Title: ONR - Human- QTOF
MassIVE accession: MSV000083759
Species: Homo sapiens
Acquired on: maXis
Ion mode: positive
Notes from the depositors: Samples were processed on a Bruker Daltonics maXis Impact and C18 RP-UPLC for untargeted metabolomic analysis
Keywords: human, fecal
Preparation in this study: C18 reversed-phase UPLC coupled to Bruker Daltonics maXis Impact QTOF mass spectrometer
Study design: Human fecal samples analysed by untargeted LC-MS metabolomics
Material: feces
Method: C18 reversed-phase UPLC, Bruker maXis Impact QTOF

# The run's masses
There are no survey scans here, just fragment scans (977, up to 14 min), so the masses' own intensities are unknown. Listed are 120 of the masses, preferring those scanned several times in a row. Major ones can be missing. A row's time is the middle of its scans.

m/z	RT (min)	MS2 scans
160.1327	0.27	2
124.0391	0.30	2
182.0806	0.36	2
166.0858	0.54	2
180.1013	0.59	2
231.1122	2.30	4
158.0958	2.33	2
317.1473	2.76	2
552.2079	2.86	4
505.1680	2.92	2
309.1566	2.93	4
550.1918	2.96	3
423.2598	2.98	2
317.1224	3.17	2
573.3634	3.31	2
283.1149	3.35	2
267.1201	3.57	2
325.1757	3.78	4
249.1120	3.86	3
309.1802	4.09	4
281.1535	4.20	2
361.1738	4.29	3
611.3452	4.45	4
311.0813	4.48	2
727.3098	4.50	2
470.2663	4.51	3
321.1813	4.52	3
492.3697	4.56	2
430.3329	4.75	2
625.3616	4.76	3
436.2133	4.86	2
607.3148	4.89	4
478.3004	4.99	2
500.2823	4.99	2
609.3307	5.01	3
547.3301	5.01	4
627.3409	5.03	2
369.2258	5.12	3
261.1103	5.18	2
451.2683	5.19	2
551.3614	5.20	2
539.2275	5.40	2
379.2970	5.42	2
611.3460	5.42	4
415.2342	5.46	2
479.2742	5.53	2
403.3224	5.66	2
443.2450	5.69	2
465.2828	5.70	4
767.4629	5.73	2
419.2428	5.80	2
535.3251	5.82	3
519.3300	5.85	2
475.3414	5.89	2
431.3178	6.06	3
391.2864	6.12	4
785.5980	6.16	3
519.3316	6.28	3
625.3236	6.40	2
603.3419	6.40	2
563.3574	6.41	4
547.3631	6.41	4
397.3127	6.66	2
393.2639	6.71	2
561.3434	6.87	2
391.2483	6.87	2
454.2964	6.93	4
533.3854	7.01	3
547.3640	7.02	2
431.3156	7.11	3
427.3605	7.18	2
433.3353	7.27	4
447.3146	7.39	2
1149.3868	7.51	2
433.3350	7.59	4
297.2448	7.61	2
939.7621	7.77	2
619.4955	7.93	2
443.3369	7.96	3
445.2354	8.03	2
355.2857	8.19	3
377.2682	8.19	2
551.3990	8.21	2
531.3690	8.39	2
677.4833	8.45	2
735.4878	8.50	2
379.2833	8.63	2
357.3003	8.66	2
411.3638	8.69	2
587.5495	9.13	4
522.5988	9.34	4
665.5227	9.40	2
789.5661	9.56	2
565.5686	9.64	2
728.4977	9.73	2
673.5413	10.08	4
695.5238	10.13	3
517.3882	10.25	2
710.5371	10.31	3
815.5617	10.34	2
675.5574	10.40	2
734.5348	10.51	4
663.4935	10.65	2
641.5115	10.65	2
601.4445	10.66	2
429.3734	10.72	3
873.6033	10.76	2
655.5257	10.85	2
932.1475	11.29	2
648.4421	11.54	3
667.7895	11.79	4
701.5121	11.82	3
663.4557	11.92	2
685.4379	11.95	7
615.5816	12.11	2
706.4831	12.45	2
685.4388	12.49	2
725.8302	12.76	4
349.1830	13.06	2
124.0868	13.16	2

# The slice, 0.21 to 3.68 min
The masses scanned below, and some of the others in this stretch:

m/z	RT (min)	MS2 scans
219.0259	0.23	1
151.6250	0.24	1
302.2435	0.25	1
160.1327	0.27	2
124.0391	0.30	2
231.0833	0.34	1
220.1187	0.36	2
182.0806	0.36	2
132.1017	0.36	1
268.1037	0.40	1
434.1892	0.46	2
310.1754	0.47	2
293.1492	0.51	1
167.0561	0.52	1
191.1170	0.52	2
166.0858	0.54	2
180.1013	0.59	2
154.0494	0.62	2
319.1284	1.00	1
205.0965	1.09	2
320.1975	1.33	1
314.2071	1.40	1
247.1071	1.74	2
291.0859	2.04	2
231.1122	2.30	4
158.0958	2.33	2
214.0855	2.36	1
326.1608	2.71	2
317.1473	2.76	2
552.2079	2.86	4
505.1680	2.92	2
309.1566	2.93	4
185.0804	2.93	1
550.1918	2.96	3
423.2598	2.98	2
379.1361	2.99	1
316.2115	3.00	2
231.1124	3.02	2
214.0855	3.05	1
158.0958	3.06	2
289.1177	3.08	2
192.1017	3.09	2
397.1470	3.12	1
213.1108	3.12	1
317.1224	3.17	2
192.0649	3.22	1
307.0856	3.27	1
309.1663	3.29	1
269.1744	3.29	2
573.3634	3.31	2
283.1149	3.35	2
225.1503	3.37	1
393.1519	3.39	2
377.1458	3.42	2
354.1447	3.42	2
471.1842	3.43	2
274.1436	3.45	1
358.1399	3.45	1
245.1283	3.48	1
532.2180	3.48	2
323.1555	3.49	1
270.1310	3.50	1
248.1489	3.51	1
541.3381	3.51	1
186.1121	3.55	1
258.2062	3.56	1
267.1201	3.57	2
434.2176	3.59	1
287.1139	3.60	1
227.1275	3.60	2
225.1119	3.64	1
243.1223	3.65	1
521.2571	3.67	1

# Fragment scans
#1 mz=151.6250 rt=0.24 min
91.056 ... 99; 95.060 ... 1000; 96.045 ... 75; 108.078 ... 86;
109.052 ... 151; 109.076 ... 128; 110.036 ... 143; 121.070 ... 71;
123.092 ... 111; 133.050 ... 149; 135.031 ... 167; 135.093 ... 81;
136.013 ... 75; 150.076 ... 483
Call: No annotation.

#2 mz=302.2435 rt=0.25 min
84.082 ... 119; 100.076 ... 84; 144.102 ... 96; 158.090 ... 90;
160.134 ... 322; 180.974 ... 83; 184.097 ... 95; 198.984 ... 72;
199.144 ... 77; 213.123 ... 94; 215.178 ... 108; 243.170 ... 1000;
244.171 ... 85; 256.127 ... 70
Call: Precursor loses C3H9N to 243.170. Small ions: 84.082 C5H10N+. Tentative formulas, best first: C15H32N3O3+, score 0.15.

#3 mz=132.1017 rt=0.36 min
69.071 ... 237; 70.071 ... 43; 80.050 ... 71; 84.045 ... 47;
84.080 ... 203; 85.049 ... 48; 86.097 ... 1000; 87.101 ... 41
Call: Ion C6H14NO2+, likely [M+H]+ of C6H13NO2; structure open.
Structure candidates for C6H13NO2 [M+H]+, most likely first:
Isoleucine, CCC(C)C(N)C(=O)O (0.18)
Leucine, CC(C)CC(N)C(=O)O (0.08)
Norleucine, CCCCC(N)C(=O)O (0.05)
not listed (0.69)
Peaks:
m/z 69.071 C5H9+ (loss of CH5NO2)
m/z 80.050 C5H6N+
m/z 84.045 C4H6NO+
m/z 84.080 C5H10N+ (loss of CH4O2)
m/z 86.097 C5H12N+ (loss of CH2O2)

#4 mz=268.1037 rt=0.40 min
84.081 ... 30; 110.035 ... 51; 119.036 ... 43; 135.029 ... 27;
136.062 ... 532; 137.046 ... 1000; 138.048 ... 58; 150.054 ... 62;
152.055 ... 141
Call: Likely Adenosine, Nc1ncnc2c1ncn2C1OC(CO)C(O)C1O (C10H13N5O4, [M+H]+). Likely class: Purine nucleosides.
Structure candidates for C10H13N5O4 [M+H]+, most likely first:
Adenosine, Nc1ncnc2c1ncn2C1OC(CO)C(O)C1O (0.85)
not listed (0.15)
Peaks:
m/z 110.035 C4H4N3O+ (loss of C6H10N2O3)
m/z 136.062 C5H6N5+ protonated adenine
m/z 137.046 C5H5N4O+ (loss of C5H9NO3)

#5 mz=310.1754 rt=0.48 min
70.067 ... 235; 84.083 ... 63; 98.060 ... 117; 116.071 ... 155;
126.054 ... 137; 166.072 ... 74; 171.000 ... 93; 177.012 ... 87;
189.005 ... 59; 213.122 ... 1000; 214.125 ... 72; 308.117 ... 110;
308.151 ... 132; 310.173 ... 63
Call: Ion formula probably C15H24N3O4+.
Structure candidates for C15H23N3O4 [M+H]+, most likely first:
Pro-Pro-Pro, O=C(O)C1CCCN1C(=O)C1CCCN1C(=O)C1CCCN1 (0.40)
not listed (0.60)
Peaks:
m/z 70.067 C4H8N+
m/z 84.083 C5H10N+
m/z 98.060 C5H8NO+
m/z 116.071 C5H10NO2+ (loss of C10H14N2O2)
m/z 126.054 C6H8NO2+ (loss of C9H16N2O2)
m/z 213.122 C10H17N2O3+ (loss of C5H7NO)

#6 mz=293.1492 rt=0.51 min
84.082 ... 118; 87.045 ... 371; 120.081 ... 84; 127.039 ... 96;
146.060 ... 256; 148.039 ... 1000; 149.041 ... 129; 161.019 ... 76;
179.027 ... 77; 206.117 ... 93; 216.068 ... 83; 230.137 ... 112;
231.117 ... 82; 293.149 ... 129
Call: Ion formula probably C15H21N2O4+. This ion alone may not settle the call.
Peaks:
m/z 84.082 C5H10N+
m/z 87.045 C4H7O2+
m/z 120.081 C8H10N+ (loss of C7H11NO4)
m/z 127.039 C6H7O3+ (loss of C9H14N2O)
m/z 146.060 C9H8NO+ (loss of C6H13NO3)
m/z 148.039 C8H6NO2+ (loss of C7H15NO2)
m/z 206.117 C12H16NO2+ (loss of C3H5NO2)
m/z 216.068 C12H10NO3+

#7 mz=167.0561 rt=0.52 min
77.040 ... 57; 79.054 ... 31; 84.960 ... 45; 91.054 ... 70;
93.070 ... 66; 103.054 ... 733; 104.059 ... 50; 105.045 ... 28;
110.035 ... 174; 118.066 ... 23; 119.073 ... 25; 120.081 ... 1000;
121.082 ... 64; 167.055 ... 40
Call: Ion formula C6H7N4O2+; adduct and structure open. Some main peaks are unassigned, so the spectrum may be mixed.

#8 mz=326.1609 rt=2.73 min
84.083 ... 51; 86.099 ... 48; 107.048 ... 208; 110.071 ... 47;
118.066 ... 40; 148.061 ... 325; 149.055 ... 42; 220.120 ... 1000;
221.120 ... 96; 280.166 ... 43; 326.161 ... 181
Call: Ion formula probably C17H20N5O2+.
Structure candidates for C17H19N5O2 [M+H]+, most likely first:
4-[[[9-(oxan-2-yl)purin-6-yl]amino]methyl]phenol, Oc1ccc(CNc2ncnc3c2ncn3C2CCCCO2)cc1 (0.43)
2-[[[9-(oxan-2-yl)purin-6-yl]amino]methyl]phenol, Oc1ccccc1CNc1ncnc2c1ncn2C1CCCCO1 (0.03)
not listed (0.54)
Peaks:
m/z 107.048 C7H7O+
m/z 110.071 C5H8N3+
m/z 118.066 C8H8N+
m/z 148.061 C6H6N5+ (loss of C11H14O2)
m/z 220.120 C10H14N5O+ (loss of C7H6O)
m/z 326.161 C17H20N5O2+ (precursor)

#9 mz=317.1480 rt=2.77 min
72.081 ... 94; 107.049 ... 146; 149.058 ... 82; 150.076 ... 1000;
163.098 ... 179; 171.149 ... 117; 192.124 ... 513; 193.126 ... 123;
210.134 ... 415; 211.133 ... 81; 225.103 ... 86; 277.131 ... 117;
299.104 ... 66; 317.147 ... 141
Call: Tentatively H-Tyr-Leu-OH, CC(C)CC(NC(=O)C(N)Cc1ccc(O)cc1)C(=O)O or a related isomer (C15H22N2O4, [M+Na]+). This ion alone may not settle the call.
Peaks:
m/z 72.081 C4H10N+
m/z 150.076 C5H12NO4+ (loss of C10H10NNa)
m/z 163.098 C7H15O4+ (loss of C8H7N2Na)
m/z 171.149 C9H19N2O+ (loss of C6H3NaO3)
m/z 192.124 C8H18NO4+ (loss of C7H4NNa)
m/z 225.103 C14H13N2O+
m/z 317.147 C15H22N2NaO4+ (precursor)

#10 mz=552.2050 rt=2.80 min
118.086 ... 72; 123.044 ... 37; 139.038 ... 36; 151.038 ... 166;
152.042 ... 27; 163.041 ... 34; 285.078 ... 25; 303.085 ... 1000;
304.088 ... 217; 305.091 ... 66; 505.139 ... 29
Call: Ion formula probably C26H34NO12+.
Peaks:
m/z 151.038 C8H7O3+

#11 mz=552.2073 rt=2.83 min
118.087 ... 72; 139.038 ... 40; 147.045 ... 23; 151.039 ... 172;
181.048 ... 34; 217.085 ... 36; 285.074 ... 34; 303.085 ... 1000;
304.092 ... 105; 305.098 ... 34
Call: Ion formula probably C26H34NO12+.
Peaks:
m/z 151.039 C8H7O3+
m/z 303.085 C16H15O6+

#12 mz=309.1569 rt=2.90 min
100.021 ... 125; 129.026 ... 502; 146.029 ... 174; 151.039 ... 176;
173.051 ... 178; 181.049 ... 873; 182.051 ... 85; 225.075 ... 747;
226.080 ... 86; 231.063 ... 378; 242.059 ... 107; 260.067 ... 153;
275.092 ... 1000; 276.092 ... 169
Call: Unknown.

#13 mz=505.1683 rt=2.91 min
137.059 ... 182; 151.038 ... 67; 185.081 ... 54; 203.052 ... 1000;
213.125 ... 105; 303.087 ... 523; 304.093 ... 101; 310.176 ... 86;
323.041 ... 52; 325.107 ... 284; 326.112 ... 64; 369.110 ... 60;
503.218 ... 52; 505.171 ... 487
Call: [M+Na]+ of C23H30O11; probably Hovetrichoside A, COc1cc(C(CO)C(OC2OC(CO)C(O)C(O)C2O)c2ccc(O)c(OC)c2)ccc1O or a near isomer.
Structure candidates for C23H30O11 [M+Na]+, most likely first:
Hovetrichoside A, COc1cc(C(CO)C(OC2OC(CO)C(O)C(O)C2O)c2ccc(O)c(OC)c2)ccc1O (0.35)
not listed (0.65)
Peaks:
m/z 213.125 C13H18NaO+
m/z 325.107 C17H18NaO5+ (loss of C6H12O6)
m/z 505.171 C23H30NaO11+ (precursor)

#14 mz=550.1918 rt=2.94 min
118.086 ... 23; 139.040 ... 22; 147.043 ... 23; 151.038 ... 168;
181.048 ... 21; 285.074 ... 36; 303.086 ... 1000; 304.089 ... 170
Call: Tentative formulas, best first: C24H33NNaO12+, score 0.09.

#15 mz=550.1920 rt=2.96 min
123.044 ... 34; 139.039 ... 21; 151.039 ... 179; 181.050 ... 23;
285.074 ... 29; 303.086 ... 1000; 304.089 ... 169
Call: Tentative formulas, best first: C26H32NO12+, score 0.21.

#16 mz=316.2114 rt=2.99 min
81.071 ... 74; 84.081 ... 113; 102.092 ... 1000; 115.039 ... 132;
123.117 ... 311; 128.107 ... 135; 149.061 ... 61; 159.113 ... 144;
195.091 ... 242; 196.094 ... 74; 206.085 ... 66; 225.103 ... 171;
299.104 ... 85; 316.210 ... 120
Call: Ion C16H30NO5+, likely [M+H]+ of C16H29NO5; structure open. This scan alone may not settle the call.
Structure candidates for C16H29NO5 [M+H]+, most likely first:
COC(=O)CCC(=O)OCCN1C(C)(C)CC(O)CC1(C)C (0.09)
CC1(C)CC(OC(=O)CCCC(=O)O)CC(C)(C)N1CCO (in silico) (0.03)
not listed (0.88)
Peaks:
m/z 81.071 C6H9+
m/z 84.081 C5H10N+
m/z 102.092 C5H12NO+
m/z 115.039 C5H7O3+
m/z 123.117 C9H15+ (loss of C7H15NO5)
m/z 128.107 C7H14NO+ (loss of C9H16O4)
m/z 149.061 C9H9O2+
m/z 316.210 C16H30NO5+ (precursor)

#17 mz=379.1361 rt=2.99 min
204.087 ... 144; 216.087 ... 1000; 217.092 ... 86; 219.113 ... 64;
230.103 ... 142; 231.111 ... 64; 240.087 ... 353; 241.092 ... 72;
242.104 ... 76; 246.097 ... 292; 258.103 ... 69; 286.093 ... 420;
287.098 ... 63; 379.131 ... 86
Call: Ion C15H19N6O6+, likely [M+H]+ of C15H18N6O6; structure open.
Structure candidates for C15H18N6O6 [M+H]+, most likely first:
COC(=O)NC(C(=O)O)C(O)Cc1c(C)nc2n(C)c3nc[nH]c3c(=O)n12 (in silico) (0.22)
not listed (0.78)
Peaks:
m/z 219.113 C12H15N2O2+ (loss of C3H4N4O4)
m/z 231.111 C8H15N4O4+ (loss of C7H4N2O2)
m/z 286.093 C13H12N5O3+ (loss of C2H7NO3)

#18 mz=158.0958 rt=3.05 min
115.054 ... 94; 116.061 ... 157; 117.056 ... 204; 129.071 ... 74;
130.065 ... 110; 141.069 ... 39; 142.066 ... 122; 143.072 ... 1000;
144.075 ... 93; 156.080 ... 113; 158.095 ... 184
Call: Ion C11H12N+, likely [M+H]+ of C11H11N; structure open. This scan alone may not settle the call.
Peaks:
m/z 115.054 C9H7+ (loss of C2H5N)
m/z 129.071 C10H9+ (loss of CH3N)
m/z 130.065 C9H8N+ (loss of C2H4)
m/z 142.066 C10H8N+ (loss of CH4)

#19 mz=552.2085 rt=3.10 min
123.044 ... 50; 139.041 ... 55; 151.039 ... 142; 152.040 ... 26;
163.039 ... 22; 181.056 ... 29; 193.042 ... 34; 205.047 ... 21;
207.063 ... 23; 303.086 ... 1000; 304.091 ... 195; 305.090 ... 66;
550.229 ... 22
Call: Ion formula probably C26H34NO12+.
Peaks:
m/z 123.044 C7H7O2+
m/z 151.039 C8H7O3+
m/z 303.086 C16H15O6+

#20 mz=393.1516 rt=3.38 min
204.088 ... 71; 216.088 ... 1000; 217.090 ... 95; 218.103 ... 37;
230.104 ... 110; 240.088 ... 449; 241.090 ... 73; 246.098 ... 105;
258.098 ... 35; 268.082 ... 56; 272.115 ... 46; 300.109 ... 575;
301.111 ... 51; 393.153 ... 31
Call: Tentatively COC(=O)NC(C(=O)OC)C(O)Cc1c(C)nc2n(C)c3nc[nH]c3c(=O)n12 (C16H20N6O6, [M+H]+). Likely class: Carboxylic acids and derivatives.
Structure candidates for C16H20N6O6 [M+H]+, most likely first:
COC(=O)NC(C(=O)OC)C(O)Cc1c(C)nc2n(C)c3nc[nH]c3c(=O)n12 (0.66)
COC(=O)NC(CC(O)c1c(C)nc2n(C)c3nc[nH]c3c(=O)n12)C(=O)OC (in silico) (0.03)
not listed (0.31)
Peaks:
m/z 300.109 C14H14N5O3+ (loss of C2H7NO3)
m/z 393.153 C16H21N6O6+ (precursor)

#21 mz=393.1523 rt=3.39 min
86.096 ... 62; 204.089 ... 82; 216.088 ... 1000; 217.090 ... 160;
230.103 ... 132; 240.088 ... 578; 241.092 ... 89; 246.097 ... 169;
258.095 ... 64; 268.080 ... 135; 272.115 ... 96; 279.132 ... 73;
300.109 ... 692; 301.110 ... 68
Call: Tentatively COC(=O)NC(C(=O)OC)C(O)Cc1c(C)nc2n(C)c3nc[nH]c3c(=O)n12 (C16H20N6O6, [M+H]+). Likely class: Carboxylic acids and derivatives.
Structure candidates for C16H20N6O6 [M+H]+, most likely first:
COC(=O)NC(C(=O)OC)C(O)Cc1c(C)nc2n(C)c3nc[nH]c3c(=O)n12 (0.64)
COC(=O)NC(CC(O)c1c(C)nc2n(C)c3nc[nH]c3c(=O)n12)C(=O)OC (in silico) (0.03)
not listed (0.33)
Peaks:
m/z 86.096 C5H12N+
m/z 258.095 C11H16NO6+ (loss of C5H5N5)
m/z 268.080 C12H14NO6+ (loss of C4H7N5)
m/z 300.109 C14H14N5O3+ (loss of C2H7NO3)

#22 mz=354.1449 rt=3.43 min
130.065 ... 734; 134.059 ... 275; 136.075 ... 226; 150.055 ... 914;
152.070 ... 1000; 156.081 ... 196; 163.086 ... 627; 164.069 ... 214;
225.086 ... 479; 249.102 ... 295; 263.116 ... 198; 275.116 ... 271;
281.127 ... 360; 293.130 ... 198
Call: Ion C19H20N3O4+, likely [M+H]+ of C19H19N3O4; structure open.
Structure candidates for C19H19N3O4 [M+H]+, most likely first:
Cc1ncc(CO)c(C2NC(C(=O)O)Cc3c2[nH]c2ccccc32)c1O (0.46)
Cc1ncc(CO)c(C=NC(Cc2c[nH]c3ccccc23)C(=O)O)c1O (0.09)
O=C(O)C1=CC(=CC=NC(Cc2c[nH]c3ccccc23)C(=O)O)CCN1 (0.03)
not listed (0.42)
Peaks:
m/z 130.065 C9H8N+
m/z 134.059 C8H8NO+
m/z 136.075 C8H10NO+
m/z 150.055 C8H8NO2+
m/z 152.070 C8H10NO2+
m/z 156.081 C11H10N+ (loss of C8H10N2O4)
m/z 163.086 C9H11N2O+ (loss of C10H9NO3)
m/z 164.069 C4H10N3O4+ (loss of C15H10)
m/z 225.086 C10H13N2O4+ (loss of C9H7N)
m/z 249.102 C16H13N2O+ (loss of C3H7NO3)
m/z 281.127 C17H17N2O2+ (loss of C2H3NO2)
m/z 293.130 C18H17N2O2+ (loss of CH3NO2)

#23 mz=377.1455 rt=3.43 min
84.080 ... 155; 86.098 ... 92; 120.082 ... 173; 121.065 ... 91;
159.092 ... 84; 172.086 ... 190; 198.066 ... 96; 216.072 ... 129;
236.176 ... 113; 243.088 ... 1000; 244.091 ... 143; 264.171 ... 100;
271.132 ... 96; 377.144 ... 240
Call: Likely Riboflavin, Cc1cc2nc3c(=O)[nH]c(=O)nc-3n(CC(O)C(O)C(O)CO)c2cc1C (C17H20N4O6, [M+H]+). Likely class: Pteridines and derivatives.
Structure candidates for C17H20N4O6 [M+H]+, most likely first:
Riboflavin, Cc1cc2nc3c(=O)[nH]c(=O)nc-3n(CC(O)C(O)C(O)CO)c2cc1C (0.79)
Cc1cc2nc(-c3nnco3)c(=O)n(CC(O)C(O)C(O)CO)c2cc1C (0.06)
Cc1cc2nc3[nH]c(=O)n(CC(O)C(O)C(O)CO)c(=O)c3nc2cc1C (0.04)
not listed (0.11)
Peaks:
m/z 84.080 C5H10N+
m/z 86.098 C5H12N+
m/z 120.082 C8H10N+
m/z 121.065 C8H9O+
m/z 159.092 C10H11N2+
m/z 172.086 C10H10N3+
m/z 198.066 C11H8N3O+ (loss of C6H13NO5)
m/z 377.144 C17H21N4O6+ (precursor)

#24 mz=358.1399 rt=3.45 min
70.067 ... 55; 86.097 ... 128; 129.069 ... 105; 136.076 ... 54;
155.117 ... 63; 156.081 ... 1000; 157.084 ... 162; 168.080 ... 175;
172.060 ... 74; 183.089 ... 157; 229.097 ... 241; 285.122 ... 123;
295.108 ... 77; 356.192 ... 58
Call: Ion formula probably C18H20N3O5+.
Peaks:
m/z 86.097 C5H12N+
m/z 129.069 C10H9+
m/z 136.076 C8H10NO+
m/z 155.117 C8H15N2O+
m/z 156.081 C11H10N+
m/z 168.080 C12H10N+ (loss of C6H10N2O5)
m/z 172.060 C7H10NO4+ (loss of C11H10N2O)
m/z 229.097 C13H13N2O2+ (loss of C5H7NO3)
m/z 285.122 C16H17N2O3+ (loss of C2H3NO2)
m/z 295.108 C17H15N2O3+ (loss of CH5NO2)

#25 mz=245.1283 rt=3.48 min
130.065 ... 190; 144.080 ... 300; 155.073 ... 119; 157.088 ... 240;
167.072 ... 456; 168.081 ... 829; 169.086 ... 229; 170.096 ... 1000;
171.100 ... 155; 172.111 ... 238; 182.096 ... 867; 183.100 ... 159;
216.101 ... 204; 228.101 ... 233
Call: Ion C14H17N2O2+, likely [M+H]+ of C14H16N2O2; structure open.
Structure candidates for C14H16N2O2 [M+H]+, most likely first:
CC1(C)NC(C(=O)O)Cc2c1[nH]c1ccccc21 (0.19)
CCC1NC(C(=O)O)Cc2c1[nH]c1ccccc21 (0.18)
not listed (0.63)
Peaks:
m/z 130.065 C9H8N+ (loss of C5H9NO2)
m/z 144.080 C10H10N+ (loss of C4H7NO2)
m/z 168.081 C12H10N+ (loss of C2H7NO2)
m/z 170.096 C12H12N+ (loss of C2H5NO2)
m/z 172.111 C12H14N+ (loss of C2H3NO2)
m/z 182.096 C13H12N+ (loss of CH5NO2)
m/z 216.101 C13H14NO2+ (loss of CH3N)
m/z 228.101 C14H14NO2+ (loss of NH3)

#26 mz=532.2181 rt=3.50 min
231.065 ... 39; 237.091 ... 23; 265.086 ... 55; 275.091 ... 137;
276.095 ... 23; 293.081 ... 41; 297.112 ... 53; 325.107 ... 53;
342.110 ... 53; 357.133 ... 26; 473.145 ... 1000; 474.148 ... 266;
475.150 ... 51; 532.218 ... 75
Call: Precursor loses C3H9N to 473.145. Tentative formulas, best first: C27H34NO10+, score 0.18.

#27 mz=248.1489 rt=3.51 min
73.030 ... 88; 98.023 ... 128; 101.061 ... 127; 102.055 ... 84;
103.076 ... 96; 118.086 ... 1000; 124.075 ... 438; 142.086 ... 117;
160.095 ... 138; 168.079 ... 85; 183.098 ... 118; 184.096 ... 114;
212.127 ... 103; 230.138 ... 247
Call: Ion C11H22NO5+, likely [M+H]+ of C11H21NO5; structure open.
Structure candidates for C11H21NO5 [M+H]+, most likely first:
CC(C)(CO)C(O)C(=O)NCCC(=O)CCO (0.23)
CCOC(=O)CCNC(=O)C(O)C(C)(C)CO (0.19)
CC(O)C(=O)CCNC(=O)C(O)C(C)(C)CO (0.04)
not listed (0.54)
Peaks:
m/z 73.030 C3H5O2+ (loss of C8H17NO3)
m/z 98.023 C4H4NO2+
m/z 101.061 C5H9O2+ (loss of C6H13NO3)
m/z 102.055 C4H8NO2+ (loss of C7H14O3)
m/z 103.076 C5H11O2+ (loss of C6H11NO3)
m/z 118.086 C5H12NO2+ (loss of C6H10O3)
m/z 124.075 C7H10NO+
m/z 142.086 C7H12NO2+ (loss of C4H10O3)
m/z 184.096 C9H14NO3+
m/z 212.127 C11H18NO3+ (loss of 2 H2O)
m/z 230.138 C11H20NO4+ (loss of H2O)

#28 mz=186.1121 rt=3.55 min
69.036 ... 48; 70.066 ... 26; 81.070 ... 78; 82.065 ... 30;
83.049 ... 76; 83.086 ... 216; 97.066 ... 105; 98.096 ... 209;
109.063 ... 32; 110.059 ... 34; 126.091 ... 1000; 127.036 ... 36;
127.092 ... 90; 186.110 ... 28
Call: Ion C9H16NO3+, likely [M+H]+ of C9H15NO3; structure open.
Peaks:
m/z 81.070 C6H9+ (loss of C3H7NO3)
m/z 83.049 C5H7O+ (loss of C4H9NO2)
m/z 83.086 C6H11+ (loss of C3H5NO3)
m/z 97.066 C6H9O+ (loss of C3H7NO2)
m/z 98.096 C6H12N+ (loss of C3H4O3)
m/z 126.091 C7H12NO+ (loss of C2H4O2)

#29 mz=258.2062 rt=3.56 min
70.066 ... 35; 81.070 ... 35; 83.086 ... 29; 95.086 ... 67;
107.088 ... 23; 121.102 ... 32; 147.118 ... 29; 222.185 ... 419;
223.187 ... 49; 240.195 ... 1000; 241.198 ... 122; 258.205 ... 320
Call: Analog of swainsonine (OC1CN2CCCC(O)C2C1O); mass difference +84.0939, +C6H12. Formula C14H27NO3, [M+H]+. Treat the relationship as a lead only.
Peaks:
m/z 70.066 C4H8N+ (loss of C10H20O3)
m/z 81.070 C6H9+ (loss of C8H19NO3)
m/z 222.185 C14H24NO+ (loss of 2 H2O)
m/z 240.195 C14H26NO2+ (loss of H2O)
m/z 258.205 C14H28NO3+ (precursor)

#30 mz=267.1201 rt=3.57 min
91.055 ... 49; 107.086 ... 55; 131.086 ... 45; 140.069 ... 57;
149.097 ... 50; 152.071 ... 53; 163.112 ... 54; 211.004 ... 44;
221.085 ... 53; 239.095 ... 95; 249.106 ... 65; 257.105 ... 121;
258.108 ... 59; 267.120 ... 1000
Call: Small ions: 107.086 C8H11+.

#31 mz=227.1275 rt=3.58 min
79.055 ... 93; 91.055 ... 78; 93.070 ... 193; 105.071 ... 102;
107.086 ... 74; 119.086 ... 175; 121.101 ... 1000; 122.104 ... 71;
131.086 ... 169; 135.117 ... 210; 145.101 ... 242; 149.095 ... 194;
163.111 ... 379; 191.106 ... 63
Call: Ion C12H19O4+, likely [M+H]+ of C12H18O4; structure open.
Structure candidates for C12H18O4 [M+H]+, most likely first:
12-hydroxyjasmonic acid, O=C(O)CC1CCC(=O)C1CC=CCCO (0.16)
5-[4-(5-oxooxolan-2-yl)butyl]oxolan-2-one, O=C1CCC(CCCCC2CCC(=O)O2)O1 (0.10)
3-(2-oxo-1-oxaspiro[4.5]decan-4-yl)propanoic acid, O=C(O)CCC1CC(=O)OC12CCCCC2 (0.03)
not listed (0.71)
Peaks:
m/z 79.055 C6H7+ (loss of C6H12O4)
m/z 91.055 C7H7+ (loss of C5H12O4)
m/z 93.070 C7H9+ (loss of C5H10O4)
m/z 105.071 C8H9+ (loss of C4H10O4)
m/z 107.086 C8H11+ (loss of C4H8O4)
m/z 119.086 C9H11+ (loss of C3H8O4)
m/z 121.101 C9H13+ (loss of C3H6O4)
m/z 131.086 C10H11+
m/z 135.117 C10H15+ (loss of C2H4O4)
m/z 145.101 C11H13+
m/z 149.095 C10H13O+ (loss of C2H6O3)
m/z 163.111 C11H15O+ (loss of CH2O2 + H2O)
m/z 191.106 C12H15O2+ (loss of 2 H2O)

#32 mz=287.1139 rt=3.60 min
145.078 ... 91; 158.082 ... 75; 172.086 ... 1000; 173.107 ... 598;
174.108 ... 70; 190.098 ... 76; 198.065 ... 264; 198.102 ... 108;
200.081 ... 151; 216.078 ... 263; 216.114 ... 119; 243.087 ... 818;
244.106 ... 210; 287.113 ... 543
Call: Likely 10-(2-hydroxyethyl)-7,8-dimethylbenzo[g]pteridine-2,4-dione, Cc1cc2nc3c(=O)[nH]c(=O)nc-3n(CCO)c2cc1C (C14H14N4O3, [M+H]+).
Structure candidates for C14H14N4O3 [M+H]+, most likely first:
10-(2-hydroxyethyl)-7,8-dimethylbenzo[g]pteridine-2,4-dione, Cc1cc2nc3c(=O)[nH]c(=O)nc-3n(CCO)c2cc1C (0.77)
not listed (0.23)
Peaks:
m/z 145.078 C9H9N2+ (loss of C5H6N2O3)
m/z 172.086 C10H10N3+ (loss of C4H5NO3)
m/z 173.107 C11H13N2+ (loss of C3H2N2O3)
m/z 190.098 C10H12N3O+ (loss of C4H3NO2)
m/z 198.065 C11H8N3O+ (loss of C3H7NO2)
m/z 198.102 C12H12N3+ (loss of C2H3NO3)
m/z 200.081 C11H10N3O+ (loss of C3H5NO2)
m/z 216.078 C11H10N3O2+ (loss of C3H5NO)
m/z 216.114 C12H14N3O+ (loss of C2HNO2)
m/z 243.087 C12H11N4O2+ (loss of C2H4O)
m/z 244.106 C13H14N3O2+ (loss of HNCO)
m/z 287.113 C14H15N4O3+ (precursor)

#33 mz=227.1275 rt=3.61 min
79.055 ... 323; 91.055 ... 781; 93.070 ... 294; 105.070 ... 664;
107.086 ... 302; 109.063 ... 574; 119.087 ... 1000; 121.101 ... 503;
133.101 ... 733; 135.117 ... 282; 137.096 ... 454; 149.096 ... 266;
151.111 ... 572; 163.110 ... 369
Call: Ion C12H19O4+, likely [M+H]+ of C12H18O4; structure open.
Peaks:
m/z 79.055 C6H7+ (loss of C6H12O4)
m/z 91.055 C7H7+ (loss of C5H12O4)
m/z 93.070 C7H9+ (loss of C5H10O4)
m/z 105.070 C8H9+ (loss of C4H10O4)
m/z 107.086 C8H11+ (loss of C4H8O4)
m/z 109.063 C7H9O+ (loss of C5H10O3)
m/z 119.087 C9H11+ (loss of C3H8O4)
m/z 121.101 C9H13+ (loss of C3H6O4)
m/z 133.101 C10H13+ (loss of C2H6O4)
m/z 135.117 C10H15+ (loss of C2H4O4)
m/z 137.096 C9H13O+ (loss of C3H6O3)
m/z 149.096 C10H13O+ (loss of C2H6O3)
m/z 151.111 C10H15O+ (loss of C2H4O3)

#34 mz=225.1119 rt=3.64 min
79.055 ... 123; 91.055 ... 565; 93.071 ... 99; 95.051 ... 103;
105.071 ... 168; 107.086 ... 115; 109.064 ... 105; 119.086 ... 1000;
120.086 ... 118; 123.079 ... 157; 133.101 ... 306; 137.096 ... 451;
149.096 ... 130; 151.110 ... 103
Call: Ion formula C12H17O4+; adduct and structure open.
Peaks:
m/z 79.055 C6H7+ (loss of C6H10O4)
m/z 91.055 C7H7+ (loss of C5H10O4)
m/z 93.071 C7H9+ (loss of C5H8O4)
m/z 95.051 C6H7O+ (loss of C6H10O3)
m/z 105.071 C8H9+ (loss of C4H8O4)
m/z 107.086 C8H11+ (loss of C4H6O4)
m/z 109.064 C7H9O+ (loss of C5H8O3)
m/z 119.086 C9H11+ (loss of C3H6O4)
m/z 123.079 C8H11O+ (loss of C4H6O3)
m/z 133.101 C10H13+ (loss of C2H4O4)
m/z 137.096 C9H13O+ (loss of C3H4O3)
m/z 149.096 C10H13O+ (loss of C2H4O3)

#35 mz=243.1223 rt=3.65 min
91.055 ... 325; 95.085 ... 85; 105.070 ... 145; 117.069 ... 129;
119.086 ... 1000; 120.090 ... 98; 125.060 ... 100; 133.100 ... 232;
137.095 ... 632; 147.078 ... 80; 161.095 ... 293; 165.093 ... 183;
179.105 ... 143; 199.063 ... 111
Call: Ion C12H19O5+, likely [M+H]+ of C12H18O5; structure open.
Peaks:
m/z 91.055 C7H7+ (loss of C5H12O5)
m/z 95.085 C7H11+ (loss of C5H8O5)
m/z 105.070 C8H9+ (loss of C4H10O5)
m/z 117.069 C9H9+
m/z 119.086 C9H11+ (loss of C3H8O5)
m/z 125.060 C7H9O2+ (loss of C5H10O3)
m/z 133.100 C10H13+ (loss of C2H6O5)
m/z 137.095 C9H13O+ (loss of C3H6O4)
m/z 161.095 C11H13O+
m/z 165.093 C10H13O2+ (loss of C2H6O3)
m/z 179.105 C11H15O2+ (loss of CH2O2 + H2O)

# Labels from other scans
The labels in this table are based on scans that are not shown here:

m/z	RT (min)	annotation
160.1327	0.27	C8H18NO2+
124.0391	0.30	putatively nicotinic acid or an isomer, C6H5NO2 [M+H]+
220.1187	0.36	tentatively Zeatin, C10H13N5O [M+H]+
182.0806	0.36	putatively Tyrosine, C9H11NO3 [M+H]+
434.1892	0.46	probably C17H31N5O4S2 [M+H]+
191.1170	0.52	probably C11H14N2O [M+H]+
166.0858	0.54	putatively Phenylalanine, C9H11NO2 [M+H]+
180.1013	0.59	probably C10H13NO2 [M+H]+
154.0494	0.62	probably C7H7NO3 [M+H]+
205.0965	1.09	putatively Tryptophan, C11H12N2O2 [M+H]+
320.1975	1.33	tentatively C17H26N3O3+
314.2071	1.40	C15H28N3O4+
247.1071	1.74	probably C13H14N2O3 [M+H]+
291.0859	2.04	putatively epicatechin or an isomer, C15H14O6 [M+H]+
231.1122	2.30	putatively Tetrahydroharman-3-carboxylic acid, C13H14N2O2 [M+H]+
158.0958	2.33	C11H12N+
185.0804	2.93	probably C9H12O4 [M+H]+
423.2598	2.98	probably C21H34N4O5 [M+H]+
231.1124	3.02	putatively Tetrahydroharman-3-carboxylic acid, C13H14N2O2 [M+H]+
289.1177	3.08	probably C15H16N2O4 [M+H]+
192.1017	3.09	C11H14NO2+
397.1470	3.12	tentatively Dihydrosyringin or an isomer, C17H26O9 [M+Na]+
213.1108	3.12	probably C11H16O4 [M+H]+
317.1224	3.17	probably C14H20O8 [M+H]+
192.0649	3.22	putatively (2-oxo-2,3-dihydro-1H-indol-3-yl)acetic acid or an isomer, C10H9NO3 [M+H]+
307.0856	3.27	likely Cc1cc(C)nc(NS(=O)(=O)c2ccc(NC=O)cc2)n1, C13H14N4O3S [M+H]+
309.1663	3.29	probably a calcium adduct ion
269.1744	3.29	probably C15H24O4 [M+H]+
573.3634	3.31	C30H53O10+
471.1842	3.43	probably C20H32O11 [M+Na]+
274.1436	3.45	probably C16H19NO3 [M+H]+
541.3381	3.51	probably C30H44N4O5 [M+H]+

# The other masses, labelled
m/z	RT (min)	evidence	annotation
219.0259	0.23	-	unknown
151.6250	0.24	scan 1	unknown
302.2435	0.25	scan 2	unknown
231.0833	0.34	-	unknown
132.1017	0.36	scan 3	probably C6H13NO2 [M+H]+
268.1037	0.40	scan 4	likely Adenosine, C10H13N5O4 [M+H]+
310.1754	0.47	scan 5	tentatively C15H24N3O4+
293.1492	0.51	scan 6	tentatively C15H21N2O4+
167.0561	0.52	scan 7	probably C6H7N4O2+ (the spectrum may be mixed)
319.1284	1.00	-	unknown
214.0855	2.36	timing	probably [M+H-NH3]+ of the molecule that gives 231.1122 (putatively Tetrahydroharman-3-carboxylic acid)
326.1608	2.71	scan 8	tentatively C17H20N5O2+
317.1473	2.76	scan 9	tentatively H-Tyr-Leu-OH or an isomer, C15H22N2O4 [M+Na]+
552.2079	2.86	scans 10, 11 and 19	tentatively C26H34NO12+
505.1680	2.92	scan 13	likely Hovetrichoside A or an isomer, C23H30O11 [M+Na]+
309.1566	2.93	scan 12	unknown
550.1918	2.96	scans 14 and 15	unknown
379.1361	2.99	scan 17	probably C15H18N6O6 [M+H]+
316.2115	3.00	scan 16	probably C16H29NO5 [M+H]+
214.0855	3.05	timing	probably [M+H-NH3]+ of the molecule that gives 231.1124 (putatively Tetrahydroharman-3-carboxylic acid)
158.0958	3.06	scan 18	probably C11H11N [M+H]+
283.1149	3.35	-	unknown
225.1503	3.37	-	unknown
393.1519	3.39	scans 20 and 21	tentatively COC(=O)NC(C(=O)OC)C(O)Cc1c(C)nc2n(C)c3nc[nH]c3c(=O)n12, C16H20N6O6 [M+H]+
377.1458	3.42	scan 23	likely Riboflavin, C17H20N4O6 [M+H]+
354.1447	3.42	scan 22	probably C19H19N3O4 [M+H]+
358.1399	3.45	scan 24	tentatively C18H20N3O5+
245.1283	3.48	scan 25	probably C14H16N2O2 [M+H]+
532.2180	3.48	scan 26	unknown
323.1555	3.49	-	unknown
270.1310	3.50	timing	probably [M+Na]+ of the molecule that gives 248.1489 (C11H21NO5)
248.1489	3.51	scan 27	probably C11H21NO5 [M+H]+
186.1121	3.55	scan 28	probably C9H15NO3 [M+H]+
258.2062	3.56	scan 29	probably C14H27NO3 [M+H]+
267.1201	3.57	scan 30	unknown
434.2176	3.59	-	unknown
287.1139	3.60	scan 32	likely 10-(2-hydroxyethyl)-7,8-dimethylbenzo[g]pteridine-2,4-dione, C14H14N4O3 [M+H]+
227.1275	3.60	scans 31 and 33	probably C12H18O4 [M+H]+
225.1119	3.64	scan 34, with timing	probably [M+H-H2O]+ of the molecule that gives 243.1223 (C12H18O5)
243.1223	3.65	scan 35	probably C12H18O5 [M+H]+
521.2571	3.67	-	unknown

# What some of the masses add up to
- At 2.30 min, 2 masses probably come from one molecule, putatively Tetrahydroharman-3-carboxylic acid (C13H14N2O2): 231.1122 [M+H]+ and 214.0855 [M+H-NH3]+.
- At 3.02 min, 2 masses probably come from one molecule, putatively Tetrahydroharman-3-carboxylic acid (C13H14N2O2): 231.1124 [M+H]+ and 214.0855 [M+H-NH3]+.
- At 3.51 min, 2 masses probably come from one molecule, C11H21NO5: 248.1489 [M+H]+ and 270.1310 [M+Na]+.
- At 3.65 min, 2 masses probably come from one molecule, C12H18O5: 243.1223 [M+H]+ and 225.1119 [M+H-H2O]+.